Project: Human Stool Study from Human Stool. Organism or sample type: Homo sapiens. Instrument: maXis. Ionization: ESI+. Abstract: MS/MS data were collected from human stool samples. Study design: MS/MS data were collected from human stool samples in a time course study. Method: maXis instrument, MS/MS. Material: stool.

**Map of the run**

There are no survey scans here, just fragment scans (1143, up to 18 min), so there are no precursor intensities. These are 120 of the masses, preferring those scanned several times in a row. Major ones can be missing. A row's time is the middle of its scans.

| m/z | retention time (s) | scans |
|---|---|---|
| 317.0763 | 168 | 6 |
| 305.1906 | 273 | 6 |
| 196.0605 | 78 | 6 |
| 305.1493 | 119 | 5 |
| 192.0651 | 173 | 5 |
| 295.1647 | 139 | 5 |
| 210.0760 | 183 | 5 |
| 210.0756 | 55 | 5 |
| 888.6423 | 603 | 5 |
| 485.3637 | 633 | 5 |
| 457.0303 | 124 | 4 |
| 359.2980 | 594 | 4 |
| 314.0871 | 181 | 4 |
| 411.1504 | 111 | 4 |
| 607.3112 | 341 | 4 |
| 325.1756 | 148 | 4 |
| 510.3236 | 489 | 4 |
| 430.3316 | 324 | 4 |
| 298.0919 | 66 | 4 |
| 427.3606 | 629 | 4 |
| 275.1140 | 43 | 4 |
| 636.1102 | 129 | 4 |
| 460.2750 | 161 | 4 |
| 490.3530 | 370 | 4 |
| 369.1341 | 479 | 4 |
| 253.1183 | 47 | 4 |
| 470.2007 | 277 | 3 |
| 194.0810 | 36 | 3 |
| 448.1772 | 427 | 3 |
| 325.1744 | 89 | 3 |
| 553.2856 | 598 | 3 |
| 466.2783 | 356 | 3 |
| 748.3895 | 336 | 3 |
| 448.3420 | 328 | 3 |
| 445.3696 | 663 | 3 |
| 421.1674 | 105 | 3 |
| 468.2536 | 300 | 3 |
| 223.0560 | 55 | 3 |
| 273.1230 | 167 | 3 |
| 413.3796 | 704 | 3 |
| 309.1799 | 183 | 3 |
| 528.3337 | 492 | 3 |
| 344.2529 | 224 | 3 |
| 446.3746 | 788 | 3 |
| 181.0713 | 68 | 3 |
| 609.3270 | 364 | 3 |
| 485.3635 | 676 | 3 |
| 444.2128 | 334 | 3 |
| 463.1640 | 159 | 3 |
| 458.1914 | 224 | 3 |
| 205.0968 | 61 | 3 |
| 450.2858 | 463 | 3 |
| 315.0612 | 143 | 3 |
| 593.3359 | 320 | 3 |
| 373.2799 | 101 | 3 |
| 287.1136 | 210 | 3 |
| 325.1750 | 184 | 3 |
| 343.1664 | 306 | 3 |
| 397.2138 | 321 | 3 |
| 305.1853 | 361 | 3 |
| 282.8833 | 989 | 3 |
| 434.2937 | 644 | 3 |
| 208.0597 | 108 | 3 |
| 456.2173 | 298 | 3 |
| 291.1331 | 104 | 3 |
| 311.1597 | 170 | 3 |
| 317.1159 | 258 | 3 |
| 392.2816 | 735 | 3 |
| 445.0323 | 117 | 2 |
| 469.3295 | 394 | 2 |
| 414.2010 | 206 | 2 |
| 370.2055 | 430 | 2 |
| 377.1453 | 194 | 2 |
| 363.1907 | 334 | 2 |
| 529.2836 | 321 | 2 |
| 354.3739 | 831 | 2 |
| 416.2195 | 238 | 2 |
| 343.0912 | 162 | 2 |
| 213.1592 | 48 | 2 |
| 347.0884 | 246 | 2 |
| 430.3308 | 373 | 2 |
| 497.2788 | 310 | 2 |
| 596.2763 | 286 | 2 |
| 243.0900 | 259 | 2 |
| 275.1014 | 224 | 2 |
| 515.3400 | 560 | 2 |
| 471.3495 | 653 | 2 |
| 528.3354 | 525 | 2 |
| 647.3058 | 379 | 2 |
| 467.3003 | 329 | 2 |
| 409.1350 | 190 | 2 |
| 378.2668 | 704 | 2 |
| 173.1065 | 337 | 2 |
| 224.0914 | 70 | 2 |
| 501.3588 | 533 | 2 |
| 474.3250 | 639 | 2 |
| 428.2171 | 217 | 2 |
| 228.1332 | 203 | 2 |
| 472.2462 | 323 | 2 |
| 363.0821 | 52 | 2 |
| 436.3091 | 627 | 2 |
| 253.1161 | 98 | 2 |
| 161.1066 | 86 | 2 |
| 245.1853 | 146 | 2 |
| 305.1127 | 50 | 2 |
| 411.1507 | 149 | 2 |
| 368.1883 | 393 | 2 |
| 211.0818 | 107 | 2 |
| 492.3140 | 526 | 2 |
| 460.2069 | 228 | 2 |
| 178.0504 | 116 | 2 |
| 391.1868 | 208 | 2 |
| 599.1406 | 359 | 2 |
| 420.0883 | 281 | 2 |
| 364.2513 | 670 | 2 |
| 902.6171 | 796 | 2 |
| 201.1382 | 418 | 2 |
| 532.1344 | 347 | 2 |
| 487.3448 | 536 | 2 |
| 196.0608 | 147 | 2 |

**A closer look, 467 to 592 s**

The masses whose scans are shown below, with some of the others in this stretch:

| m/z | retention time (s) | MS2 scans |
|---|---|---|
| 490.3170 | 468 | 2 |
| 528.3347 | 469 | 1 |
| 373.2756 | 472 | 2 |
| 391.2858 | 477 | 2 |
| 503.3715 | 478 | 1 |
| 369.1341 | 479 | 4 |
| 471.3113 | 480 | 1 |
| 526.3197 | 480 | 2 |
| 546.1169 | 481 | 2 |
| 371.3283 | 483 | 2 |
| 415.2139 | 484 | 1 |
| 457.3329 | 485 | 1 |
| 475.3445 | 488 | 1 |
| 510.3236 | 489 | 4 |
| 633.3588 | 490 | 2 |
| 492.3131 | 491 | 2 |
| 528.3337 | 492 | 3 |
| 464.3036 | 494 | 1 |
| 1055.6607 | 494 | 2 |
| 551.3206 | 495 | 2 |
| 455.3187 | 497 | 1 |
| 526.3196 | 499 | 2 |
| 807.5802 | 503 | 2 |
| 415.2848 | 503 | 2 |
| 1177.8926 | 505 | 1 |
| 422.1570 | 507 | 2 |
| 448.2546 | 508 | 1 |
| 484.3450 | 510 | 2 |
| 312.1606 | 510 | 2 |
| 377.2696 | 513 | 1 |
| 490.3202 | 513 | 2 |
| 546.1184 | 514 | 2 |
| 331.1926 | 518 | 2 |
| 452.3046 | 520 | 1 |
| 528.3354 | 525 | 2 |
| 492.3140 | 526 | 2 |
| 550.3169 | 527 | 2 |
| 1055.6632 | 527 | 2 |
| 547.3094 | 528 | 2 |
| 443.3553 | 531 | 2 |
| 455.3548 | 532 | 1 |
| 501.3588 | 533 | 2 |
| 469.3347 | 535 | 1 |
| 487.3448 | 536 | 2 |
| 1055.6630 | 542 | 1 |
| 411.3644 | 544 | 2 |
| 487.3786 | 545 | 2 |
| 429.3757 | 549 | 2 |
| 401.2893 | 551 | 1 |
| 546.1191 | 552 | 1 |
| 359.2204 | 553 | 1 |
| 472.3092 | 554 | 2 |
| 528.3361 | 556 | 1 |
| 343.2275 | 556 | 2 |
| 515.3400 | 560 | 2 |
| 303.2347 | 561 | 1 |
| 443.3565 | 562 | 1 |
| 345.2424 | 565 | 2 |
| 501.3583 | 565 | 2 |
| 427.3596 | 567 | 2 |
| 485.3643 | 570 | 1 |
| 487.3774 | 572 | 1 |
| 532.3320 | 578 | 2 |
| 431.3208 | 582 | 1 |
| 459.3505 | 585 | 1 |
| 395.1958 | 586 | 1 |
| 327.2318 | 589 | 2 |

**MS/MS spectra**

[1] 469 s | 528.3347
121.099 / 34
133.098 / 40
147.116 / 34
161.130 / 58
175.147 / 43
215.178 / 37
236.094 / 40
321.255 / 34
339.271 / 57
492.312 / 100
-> Ion formula C28H50NO6S+; adduct and structure open. Estimated probability 0.90. Class: Steroids and steroid derivatives.
Assigned peaks:
147.116 = C11H15+
175.147 = C13H19+
215.178 = C16H23+
339.271 = C21H39OS+
492.312 = C28H46NO4S+ (loss of 2 H2O)

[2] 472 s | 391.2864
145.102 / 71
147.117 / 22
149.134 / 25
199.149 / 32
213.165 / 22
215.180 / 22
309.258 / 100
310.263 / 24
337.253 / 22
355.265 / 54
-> [M+H]+ of C24H38O4; best candidate, uncertain: 12-Ketolithocholic acid, CC(CCC(=O)O)C1CCC2C3CCC4CC(O)CCC4(C)C3CC(=O)C12C. Estimated probability 0.56. Class: Steroids and steroid derivatives.
Assigned peaks:
145.102 = C11H13+
147.117 = C11H15+
149.134 = C11H17+
199.149 = C15H19+
213.165 = C16H21+
215.180 = C16H23+
309.258 = C23H33+
337.253 = C24H33O+ (loss of 3 H2O)
355.265 = C24H35O2+ (loss of 2 H2O)
Chance of each structure for C24H38O4 [M+H]+:
12-Ketolithocholic acid, CC(CCC(=O)O)C1CCC2C3CCC4CC(O)CCC4(C)C3CC(=O)C12C, p=0.56
CC(CC(O)C(=O)O)C1CCC2C3CCC4CCCCC4(C)C3CC(=O)C12C, p=0.05
7beta-Hydroxy-12-oxo-5beta-cholan-24-oic Acid, CC(CCC(=O)O)C1CCC2C3C(O)CC4CCCCC4(C)C3CC(=O)C12C, p=0.04
something else, p=0.35

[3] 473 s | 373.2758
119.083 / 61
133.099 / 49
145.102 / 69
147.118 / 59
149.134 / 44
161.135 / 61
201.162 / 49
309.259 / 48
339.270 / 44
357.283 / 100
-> Ion formula probably C24H37O3+. Estimated probability 0.88.
Assigned peaks:
133.099 = C10H13+
145.102 = C11H13+
147.118 = C11H15+
149.134 = C11H17+
201.162 = C15H21+
309.259 = C23H33+ (loss of CH2O2 + H2O)

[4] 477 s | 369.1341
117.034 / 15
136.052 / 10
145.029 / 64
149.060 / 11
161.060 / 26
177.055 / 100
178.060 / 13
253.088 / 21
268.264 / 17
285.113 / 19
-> [M+H]+ of C21H20O6, probably curcumin, COc1cc(C=CC(=O)CC(=O)C=Cc2ccc(O)c(OC)c2)ccc1O. Estimated probability 0.83.
Assigned peaks:
117.034 = C8H5O+
145.029 = C9H5O2+
149.060 = C9H9O2+ from *C=Cc1ccc(O)c(OC)c1
161.060 = C10H9O2+
177.055 = C10H9O3+ feruloyl acylium
253.088 = C16H13O3+
285.113 = C17H17O4+ (loss of C4H4O2)
Chance of each structure for C21H20O6 [M+H]+:
curcumin, COc1cc(C=CC(=O)CC(=O)C=Cc2ccc(O)c(OC)c2)ccc1O, p=0.83
something else, p=0.17

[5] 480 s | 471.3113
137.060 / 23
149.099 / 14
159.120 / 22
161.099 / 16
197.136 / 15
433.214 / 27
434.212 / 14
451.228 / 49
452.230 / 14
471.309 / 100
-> Ion formula probably C27H44NaO5+. This ion alone may not settle the call.

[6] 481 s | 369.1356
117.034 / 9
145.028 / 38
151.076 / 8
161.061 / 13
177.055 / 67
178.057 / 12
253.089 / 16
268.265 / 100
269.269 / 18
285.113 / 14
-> Ion formula C21H21O6+; adduct and structure open. Some main peaks are unassigned, so the spectrum may be mixed.

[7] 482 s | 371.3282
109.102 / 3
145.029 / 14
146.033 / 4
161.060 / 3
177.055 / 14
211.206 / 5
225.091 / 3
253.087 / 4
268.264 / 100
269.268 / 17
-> Ion formula probably C21H43N2O3+. Estimated probability 0.77.
Assigned peaks:
211.206 = C14H27O+
268.264 = C17H34NO+

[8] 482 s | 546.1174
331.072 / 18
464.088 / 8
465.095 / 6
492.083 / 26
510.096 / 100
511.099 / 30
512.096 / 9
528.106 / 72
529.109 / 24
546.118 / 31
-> Ion C27H20N3O10+, likely [M+H]+ of C27H19N3O10; structure open. A better scan would help confirm this. Estimated probability 0.77.
Assigned peaks:
464.088 = C26H14N3O6+
465.095 = C23H17N2O9+ (loss of C4H3NO)
492.083 = C27H14N3O7+ (loss of 3 H2O)
510.096 = C27H16N3O8+ (loss of 2 H2O)
528.106 = C27H18N3O9+ (loss of H2O)
546.118 = C27H20N3O10+ precursor
Chance of each structure for C27H19N3O10 [M+H]+:
O=C(O)c1cc(N=C2C=C(Nc3ccc(O)c(C(=O)O)c3)C(=Nc3ccc(O)c(C(=O)O)c3)C=C2O)ccc1O, p=0.13
something else, p=0.87

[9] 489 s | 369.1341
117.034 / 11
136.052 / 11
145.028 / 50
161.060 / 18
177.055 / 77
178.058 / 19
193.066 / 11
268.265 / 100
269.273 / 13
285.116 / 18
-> Ion formula C21H21O6+; adduct and structure open. Estimated probability 1.00.
Assigned peaks:
117.034 = C8H5O+
145.028 = C9H5O2+
161.060 = C10H9O2+
177.055 = C10H9O3+
193.066 = C14H9O+

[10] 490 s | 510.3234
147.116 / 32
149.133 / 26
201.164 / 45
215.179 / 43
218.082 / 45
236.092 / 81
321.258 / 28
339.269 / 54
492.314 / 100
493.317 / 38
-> Ion formula probably C31H44NO5+. Estimated probability 0.58.
Assigned peaks:
147.116 = C11H15+
149.133 = C11H17+
201.164 = C15H21+
215.179 = C16H23+
218.082 = C12H12NO3+
236.092 = C12H14NO4+
321.258 = C24H33+
339.269 = C24H35O+
492.314 = C31H42NO4+ (loss of H2O)
Chance of each structure for C31H45NO6 [M+H-H2O]+:
CC(CCC(=O)Nc1ccc(O)c(C(=O)O)c1)C1CCC2C3CCC4CC(O)CCC4(C)C3CC(O)C12C (in silico), p=0.19
something else, p=0.81

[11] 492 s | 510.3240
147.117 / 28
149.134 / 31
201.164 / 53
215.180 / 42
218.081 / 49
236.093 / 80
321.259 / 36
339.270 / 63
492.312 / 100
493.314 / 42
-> Ion formula probably C31H44NO5+. Estimated probability 0.70.
Assigned peaks:
147.117 = C11H15+
149.134 = C11H17+
201.164 = C15H21+
215.180 = C16H23+
218.081 = C12H12NO3+
236.093 = C12H14NO4+
321.259 = C24H33+
339.270 = C24H35O+
492.312 = C31H42NO4+ (loss of H2O)

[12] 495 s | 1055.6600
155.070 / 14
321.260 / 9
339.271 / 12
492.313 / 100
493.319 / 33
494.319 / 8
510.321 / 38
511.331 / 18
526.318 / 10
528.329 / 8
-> Ion formula C62H91N2O12+; adduct and structure open. Estimated probability 0.92.
Assigned peaks:
155.070 = C8H11O3+
339.271 = C24H35O+

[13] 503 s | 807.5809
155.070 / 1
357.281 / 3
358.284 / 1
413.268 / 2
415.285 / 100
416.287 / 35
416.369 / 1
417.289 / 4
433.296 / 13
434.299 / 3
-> Ion formula probably C48H80NaO8+. A better scan would help confirm this. Estimated probability 0.82.

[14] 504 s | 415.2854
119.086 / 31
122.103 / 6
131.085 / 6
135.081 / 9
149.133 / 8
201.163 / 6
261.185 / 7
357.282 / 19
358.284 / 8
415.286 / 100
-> Tentatively ChenoDeoxyCholic acid, CC(CCC(=O)O)C1CCC2C3C(O)CC4CC(O)CCC4(C)C3CCC12C or a related isomer (C24H40O4, [M+Na]+). Estimated probability 0.56. Class: Steroids and steroid derivatives.
Assigned peaks:
119.086 = C9H11+
135.081 = C9H11O+
149.133 = C11H17+
357.282 = C24H37O2+
415.286 = C24H40NaO4+ precursor

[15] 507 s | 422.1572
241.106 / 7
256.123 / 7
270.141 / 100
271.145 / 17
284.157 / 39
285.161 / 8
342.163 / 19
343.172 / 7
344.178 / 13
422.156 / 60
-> Tentatively CC(C)c1nc(N(C)S(C)(=O)=O)nc(-c2ccc(F)cc2)c1C=CC1OCCO1 or a related isomer (C20H24FN3O4S, [M+H]+). Estimated probability 0.52.
Assigned peaks:
256.123 = C15H15FN3+
344.178 = C19H23FN3O2+ (loss of CH2O2S)
422.156 = C20H25FN3O4S+ precursor

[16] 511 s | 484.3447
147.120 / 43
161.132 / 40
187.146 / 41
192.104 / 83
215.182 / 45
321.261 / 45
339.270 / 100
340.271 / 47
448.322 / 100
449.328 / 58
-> Ion C30H46NO4+, likely [M+H]+ of C30H45NO4; structure open. Estimated probability 0.93. Class: Steroids and steroid derivatives.
Assigned peaks:
161.132 = C12H17+
215.182 = C16H23+
321.261 = C24H33+
339.270 = C24H35O+
448.322 = C30H42NO2+ (loss of 2 H2O)
Chance of each structure for C30H45NO4 [M+H]+:
CC(CCC(=O)Nc1ccccc1O)C1CCC2C3CCC4CC(O)CCC4(C)C3CC(O)C12C (in silico), p=0.13
something else, p=0.87

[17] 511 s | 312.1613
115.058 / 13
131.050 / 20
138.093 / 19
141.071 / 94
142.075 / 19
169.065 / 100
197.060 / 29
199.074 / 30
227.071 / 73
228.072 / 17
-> [M+H]+ of C19H21NO3; best candidate, uncertain: Piperettine, O=C(C=CC=CC=Cc1ccc2c(c1)OCO2)N1CCCCC1. Estimated probability 0.65. Class: Benzodioxoles.
Assigned peaks:
131.050 = C9H7O+
138.093 = C8H12NO+
141.071 = C11H9+
169.065 = C12H9O+
197.060 = C13H9O2+
199.074 = C13H11O2+
227.071 = C14H11O3+ (loss of C5H11N)
Chance of each structure for C19H21NO3 [M+H]+:
Piperettine, O=C(C=CC=CC=Cc1ccc2c(c1)OCO2)N1CCCCC1, p=0.65
something else, p=0.35

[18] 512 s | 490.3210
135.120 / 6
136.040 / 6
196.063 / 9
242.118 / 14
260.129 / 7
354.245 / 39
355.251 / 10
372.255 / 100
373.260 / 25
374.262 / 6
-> Ion C28H44NO6+, likely [M+H]+ of C28H43NO6; structure open. Estimated probability 0.79.
Assigned peaks:
136.040 = C7H6NO2+
242.118 = C15H16NO2+
260.129 = C15H18NO3+
354.245 = C23H32NO2+
372.255 = C23H34NO3+

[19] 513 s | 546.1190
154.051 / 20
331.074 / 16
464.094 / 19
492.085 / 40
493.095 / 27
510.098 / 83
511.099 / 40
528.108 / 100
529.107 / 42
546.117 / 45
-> Ion formula probably C27H20N3O10+. A better scan would help confirm this. Estimated probability 0.75.
Assigned peaks:
154.051 = C7H8NO3+
464.094 = C24H18NO9+ (loss of C3H2N2O)
492.085 = C27H14N3O7+ (loss of 3 H2O)
510.098 = C27H16N3O8+ (loss of 2 H2O)
528.108 = C27H18N3O9+ (loss of H2O)
546.117 = C27H20N3O10+ precursor
Chance of each structure for C27H19N3O10 [M+H]+:
O=C(O)c1cc(N=C2C=C(Nc3ccc(O)c(C(=O)O)c3)C(=Nc3ccc(O)c(C(=O)O)c3)C=C2O)ccc1O, p=0.10
something else, p=0.90

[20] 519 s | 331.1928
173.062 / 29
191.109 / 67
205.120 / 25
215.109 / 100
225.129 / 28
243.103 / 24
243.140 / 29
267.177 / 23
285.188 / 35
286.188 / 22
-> [M+H]+ of C20H26O4; best candidate, uncertain: Carnosol, CC(C)c1cc2c(c(O)c1O)C13CCCC(C)(C)C1CC2OC3=O. Some main peaks are unassigned, so the spectrum may be mixed.

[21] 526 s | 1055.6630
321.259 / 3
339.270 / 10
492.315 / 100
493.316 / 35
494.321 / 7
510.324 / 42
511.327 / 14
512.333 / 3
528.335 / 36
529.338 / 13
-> Ion formula C62H91N2O12+; adduct and structure open. Estimated probability 0.92.
Assigned peaks:
339.270 = C24H35O+

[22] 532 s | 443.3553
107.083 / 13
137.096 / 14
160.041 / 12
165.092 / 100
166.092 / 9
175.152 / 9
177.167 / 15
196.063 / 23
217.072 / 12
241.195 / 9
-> Ion formula probably C29H47O3+. A better scan would help confirm this. Estimated probability 0.86.
Assigned peaks:
137.096 = C9H13O+
165.092 = C10H13O2+
241.195 = C18H25+

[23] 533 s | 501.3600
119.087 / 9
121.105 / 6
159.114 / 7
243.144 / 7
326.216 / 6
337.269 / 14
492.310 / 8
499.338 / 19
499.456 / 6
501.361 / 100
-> Ion formula probably C31H49O5+. A better scan would help confirm this.

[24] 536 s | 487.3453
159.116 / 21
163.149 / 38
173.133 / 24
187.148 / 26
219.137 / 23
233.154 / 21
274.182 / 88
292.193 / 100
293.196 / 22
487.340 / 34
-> Ion formula probably C30H47O5+. A better scan would help confirm this. Some main peaks are unassigned, so the spectrum may be mixed.

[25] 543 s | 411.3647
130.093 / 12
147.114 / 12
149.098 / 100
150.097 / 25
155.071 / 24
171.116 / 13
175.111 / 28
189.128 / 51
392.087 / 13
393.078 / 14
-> Ion formula probably C29H47O+. A better scan would help confirm this. Estimated probability 0.87.
Assigned peaks:
149.098 = C10H13O+
171.116 = C13H15+
175.111 = C12H15O+
189.128 = C13H17O+

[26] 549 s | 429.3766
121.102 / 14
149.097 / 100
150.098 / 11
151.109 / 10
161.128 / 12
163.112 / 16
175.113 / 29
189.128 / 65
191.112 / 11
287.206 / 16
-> Ion formula probably C29H49O2+. A better scan would help confirm this. Estimated probability 0.80.
Assigned peaks:
121.102 = C9H13+
149.097 = C10H13O+
163.112 = C11H15O+
175.113 = C12H15O+
189.128 = C13H17O+

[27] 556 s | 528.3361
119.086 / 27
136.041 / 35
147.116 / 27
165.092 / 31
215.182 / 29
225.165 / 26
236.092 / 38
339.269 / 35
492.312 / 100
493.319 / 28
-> Ion formula probably C28H50NO6S+. A better scan would help confirm this. Estimated probability 0.79.
Assigned peaks:
119.086 = C9H11+
147.116 = C11H15+
165.092 = C10H13O2+
215.182 = C13H27S+
236.092 = C12H14NO4+
339.269 = C21H39OS+
492.312 = C28H46NO4S+ (loss of 2 H2O)

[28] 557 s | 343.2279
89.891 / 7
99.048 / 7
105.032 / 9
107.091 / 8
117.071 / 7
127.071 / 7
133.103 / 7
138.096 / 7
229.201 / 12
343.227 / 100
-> Ion formula probably C22H31O3+. A better scan would help confirm this.

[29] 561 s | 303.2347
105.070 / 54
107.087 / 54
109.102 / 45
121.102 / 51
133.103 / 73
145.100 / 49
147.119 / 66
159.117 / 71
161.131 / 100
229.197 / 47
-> Ion formula C20H31O2+; adduct and structure open. Estimated probability 1.00.
Assigned peaks:
105.070 = C8H9+
107.087 = C8H11+
109.102 = C8H13+
121.102 = C9H13+
133.103 = C10H13+
145.100 = C11H13+
159.117 = C12H15+
161.131 = C12H17+
229.197 = C17H25+ (loss of C3H6O2)

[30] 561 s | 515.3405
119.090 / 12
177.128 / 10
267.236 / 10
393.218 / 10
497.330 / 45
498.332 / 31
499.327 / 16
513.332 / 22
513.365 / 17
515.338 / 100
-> Ion formula probably C29H48NaO6+. A better scan would help confirm this.

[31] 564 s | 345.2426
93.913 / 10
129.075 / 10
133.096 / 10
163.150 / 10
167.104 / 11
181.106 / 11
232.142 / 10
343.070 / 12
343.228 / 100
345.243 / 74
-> Ion formula C20H34NaO3+; adduct and structure open. This ion alone may not settle the call.

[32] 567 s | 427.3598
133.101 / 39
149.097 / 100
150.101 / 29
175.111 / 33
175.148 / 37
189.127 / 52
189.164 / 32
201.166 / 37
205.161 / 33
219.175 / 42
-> Ion formula probably C29H47O2+. A better scan would help confirm this. Estimated probability 0.74.
Assigned peaks:
133.101 = C10H13+
149.097 = C10H13O+
175.111 = C12H15O+
175.148 = C13H19+
189.127 = C13H17O+
189.164 = C14H21+
201.166 = C15H21+
205.161 = C14H21O+
219.175 = C15H23O+
Chance of each structure for C29H46O2 [M+H]+:
Cholesta-3,5-dien-3-ol acetate, CC(=O)OC1=CC2=CCC3C(CCC4(C)C(C(C)CCCC(C)C)CCC34)C2(C)CC1, p=0.13
something else, p=0.87

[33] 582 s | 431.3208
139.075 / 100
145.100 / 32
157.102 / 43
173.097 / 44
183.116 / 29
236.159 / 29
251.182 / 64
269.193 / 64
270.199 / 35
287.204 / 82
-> Ion formula probably C27H43O4+. A better scan would help confirm this. Estimated probability 0.87.
Assigned peaks:
139.075 = C8H11O2+
145.100 = C11H13+
157.102 = C12H13+
173.097 = C12H13O+
183.116 = C14H15+
269.193 = C19H25O+

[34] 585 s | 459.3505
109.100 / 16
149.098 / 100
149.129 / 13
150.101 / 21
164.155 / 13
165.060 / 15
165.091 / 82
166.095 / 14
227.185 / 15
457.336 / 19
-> Ion formula probably C29H47O4+. A better scan would help confirm this. Estimated probability 0.84.
Assigned peaks:
109.100 = C8H13+
149.098 = C10H13O+
165.091 = C10H13O2+

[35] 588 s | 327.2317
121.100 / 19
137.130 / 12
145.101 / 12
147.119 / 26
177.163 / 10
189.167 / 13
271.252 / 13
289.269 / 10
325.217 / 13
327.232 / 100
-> Ion formula probably C20H32NaO2+. A better scan would help confirm this.

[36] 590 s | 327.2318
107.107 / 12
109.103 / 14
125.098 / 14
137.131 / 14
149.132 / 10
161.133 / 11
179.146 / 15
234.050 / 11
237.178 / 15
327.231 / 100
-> Ion formula probably C20H32NaO2+. A better scan would help confirm this.

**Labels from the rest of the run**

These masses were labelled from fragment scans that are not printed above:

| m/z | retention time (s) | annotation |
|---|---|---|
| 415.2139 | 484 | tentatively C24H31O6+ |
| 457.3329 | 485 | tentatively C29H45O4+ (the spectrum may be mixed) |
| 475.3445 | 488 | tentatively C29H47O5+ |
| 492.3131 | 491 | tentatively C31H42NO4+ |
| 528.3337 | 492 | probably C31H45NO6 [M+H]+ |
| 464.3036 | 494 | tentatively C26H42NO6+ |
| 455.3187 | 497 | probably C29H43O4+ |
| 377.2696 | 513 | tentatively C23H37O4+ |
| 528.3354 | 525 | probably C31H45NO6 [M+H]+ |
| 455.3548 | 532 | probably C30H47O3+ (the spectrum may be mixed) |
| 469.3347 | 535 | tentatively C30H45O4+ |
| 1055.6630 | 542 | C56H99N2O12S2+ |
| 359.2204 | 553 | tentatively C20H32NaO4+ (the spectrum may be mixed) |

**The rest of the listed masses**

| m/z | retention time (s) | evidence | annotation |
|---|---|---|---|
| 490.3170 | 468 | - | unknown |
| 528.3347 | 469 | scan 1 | C28H50NO6S+ |
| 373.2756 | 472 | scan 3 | tentatively C24H37O3+ |
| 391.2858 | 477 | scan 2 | tentatively 12-Ketolithocholic acid, C24H38O4 [M+H]+ |
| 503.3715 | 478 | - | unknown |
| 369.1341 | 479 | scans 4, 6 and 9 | likely curcumin, C21H20O6 [M+H]+ |
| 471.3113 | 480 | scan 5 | tentatively C27H44NaO5+ |
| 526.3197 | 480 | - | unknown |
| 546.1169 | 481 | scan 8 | probably C27H19N3O10 [M+H]+ |
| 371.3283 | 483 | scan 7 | tentatively C21H43N2O3+ |
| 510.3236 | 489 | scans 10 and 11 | tentatively C31H44NO5+ |
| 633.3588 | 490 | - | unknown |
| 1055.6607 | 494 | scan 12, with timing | probably [2M+H]+ of the molecule that gives 528.3337 (C31H45NO6) |
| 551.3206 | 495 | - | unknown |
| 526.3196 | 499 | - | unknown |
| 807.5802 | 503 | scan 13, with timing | probably [2M+Na]+ of the molecule that gives 415.2848 (tentatively ChenoDeoxyCholic acid or an isomer) |
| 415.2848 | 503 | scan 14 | tentatively ChenoDeoxyCholic acid or an isomer, C24H40O4 [M+Na]+ |
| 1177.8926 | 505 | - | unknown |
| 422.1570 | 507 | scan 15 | tentatively CC(C)c1nc(N(C)S(C)(=O)=O)nc(-c2ccc(F)cc2)c1C=CC1OCCO1 or an isomer, C20H24FN3O4S [M+H]+ |
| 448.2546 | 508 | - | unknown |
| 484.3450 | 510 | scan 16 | probably C30H45NO4 [M+H]+ |
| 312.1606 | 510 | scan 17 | tentatively Piperettine, C19H21NO3 [M+H]+ |
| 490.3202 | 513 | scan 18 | probably C28H43NO6 [M+H]+ |
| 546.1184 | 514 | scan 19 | tentatively C27H20N3O10+ |
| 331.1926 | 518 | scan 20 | tentatively Carnosol, C20H26O4 [M+H]+ (the spectrum may be mixed) |
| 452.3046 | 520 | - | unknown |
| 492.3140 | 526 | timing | probably [M+H-2H2O]+ of the molecule that gives 528.3354 (C31H45NO6) |
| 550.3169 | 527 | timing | probably [M+Na]+ of the molecule that gives 528.3354 (C31H45NO6) |
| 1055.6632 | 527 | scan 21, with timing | probably [2M+H]+ of the molecule that gives 528.3354 (C31H45NO6) |
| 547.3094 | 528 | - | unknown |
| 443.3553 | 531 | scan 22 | tentatively C29H47O3+ |
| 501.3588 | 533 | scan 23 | tentatively C31H49O5+ |
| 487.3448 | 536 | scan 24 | tentatively C30H47O5+ (the spectrum may be mixed) |
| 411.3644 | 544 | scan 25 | tentatively C29H47O+ |
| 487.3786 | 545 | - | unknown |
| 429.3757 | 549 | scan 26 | tentatively C29H49O2+ |
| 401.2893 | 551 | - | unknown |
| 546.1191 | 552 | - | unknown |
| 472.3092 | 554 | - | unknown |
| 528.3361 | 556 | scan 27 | tentatively C28H50NO6S+ |
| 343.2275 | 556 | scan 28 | tentatively C22H31O3+ |
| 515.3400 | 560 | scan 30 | tentatively C29H48NaO6+ |
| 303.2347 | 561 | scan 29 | C20H31O2+ |
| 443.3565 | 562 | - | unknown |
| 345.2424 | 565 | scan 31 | probably C20H34NaO3+ |
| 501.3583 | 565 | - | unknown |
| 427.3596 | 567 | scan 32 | tentatively C29H47O2+ |
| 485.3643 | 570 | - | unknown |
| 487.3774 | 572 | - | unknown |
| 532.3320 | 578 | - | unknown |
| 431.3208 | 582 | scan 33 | tentatively C27H43O4+ |
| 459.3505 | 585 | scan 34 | tentatively C29H47O4+ |
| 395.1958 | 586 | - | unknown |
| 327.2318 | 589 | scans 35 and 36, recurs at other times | tentatively C20H32NaO2+ (perhaps background, or a peak's tail) |

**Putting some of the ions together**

- At 492 s, 2 masses probably come from one molecule, C31H45NO6: 528.3337 [M+H]+ and 1055.6607 [2M+H]+.
- At 503 s, 2 masses probably come from one molecule, tentatively ChenoDeoxyCholic acid or an isomer (C24H40O4): 415.2848 [M+Na]+ and 807.5802 [2M+Na]+.
- At 525 s, 4 masses probably come from one molecule, C31H45NO6: 528.3354 [M+H]+, 550.3169 [M+Na]+, 492.3140 [M+H-2H2O]+ and 1055.6632 [2M+H]+.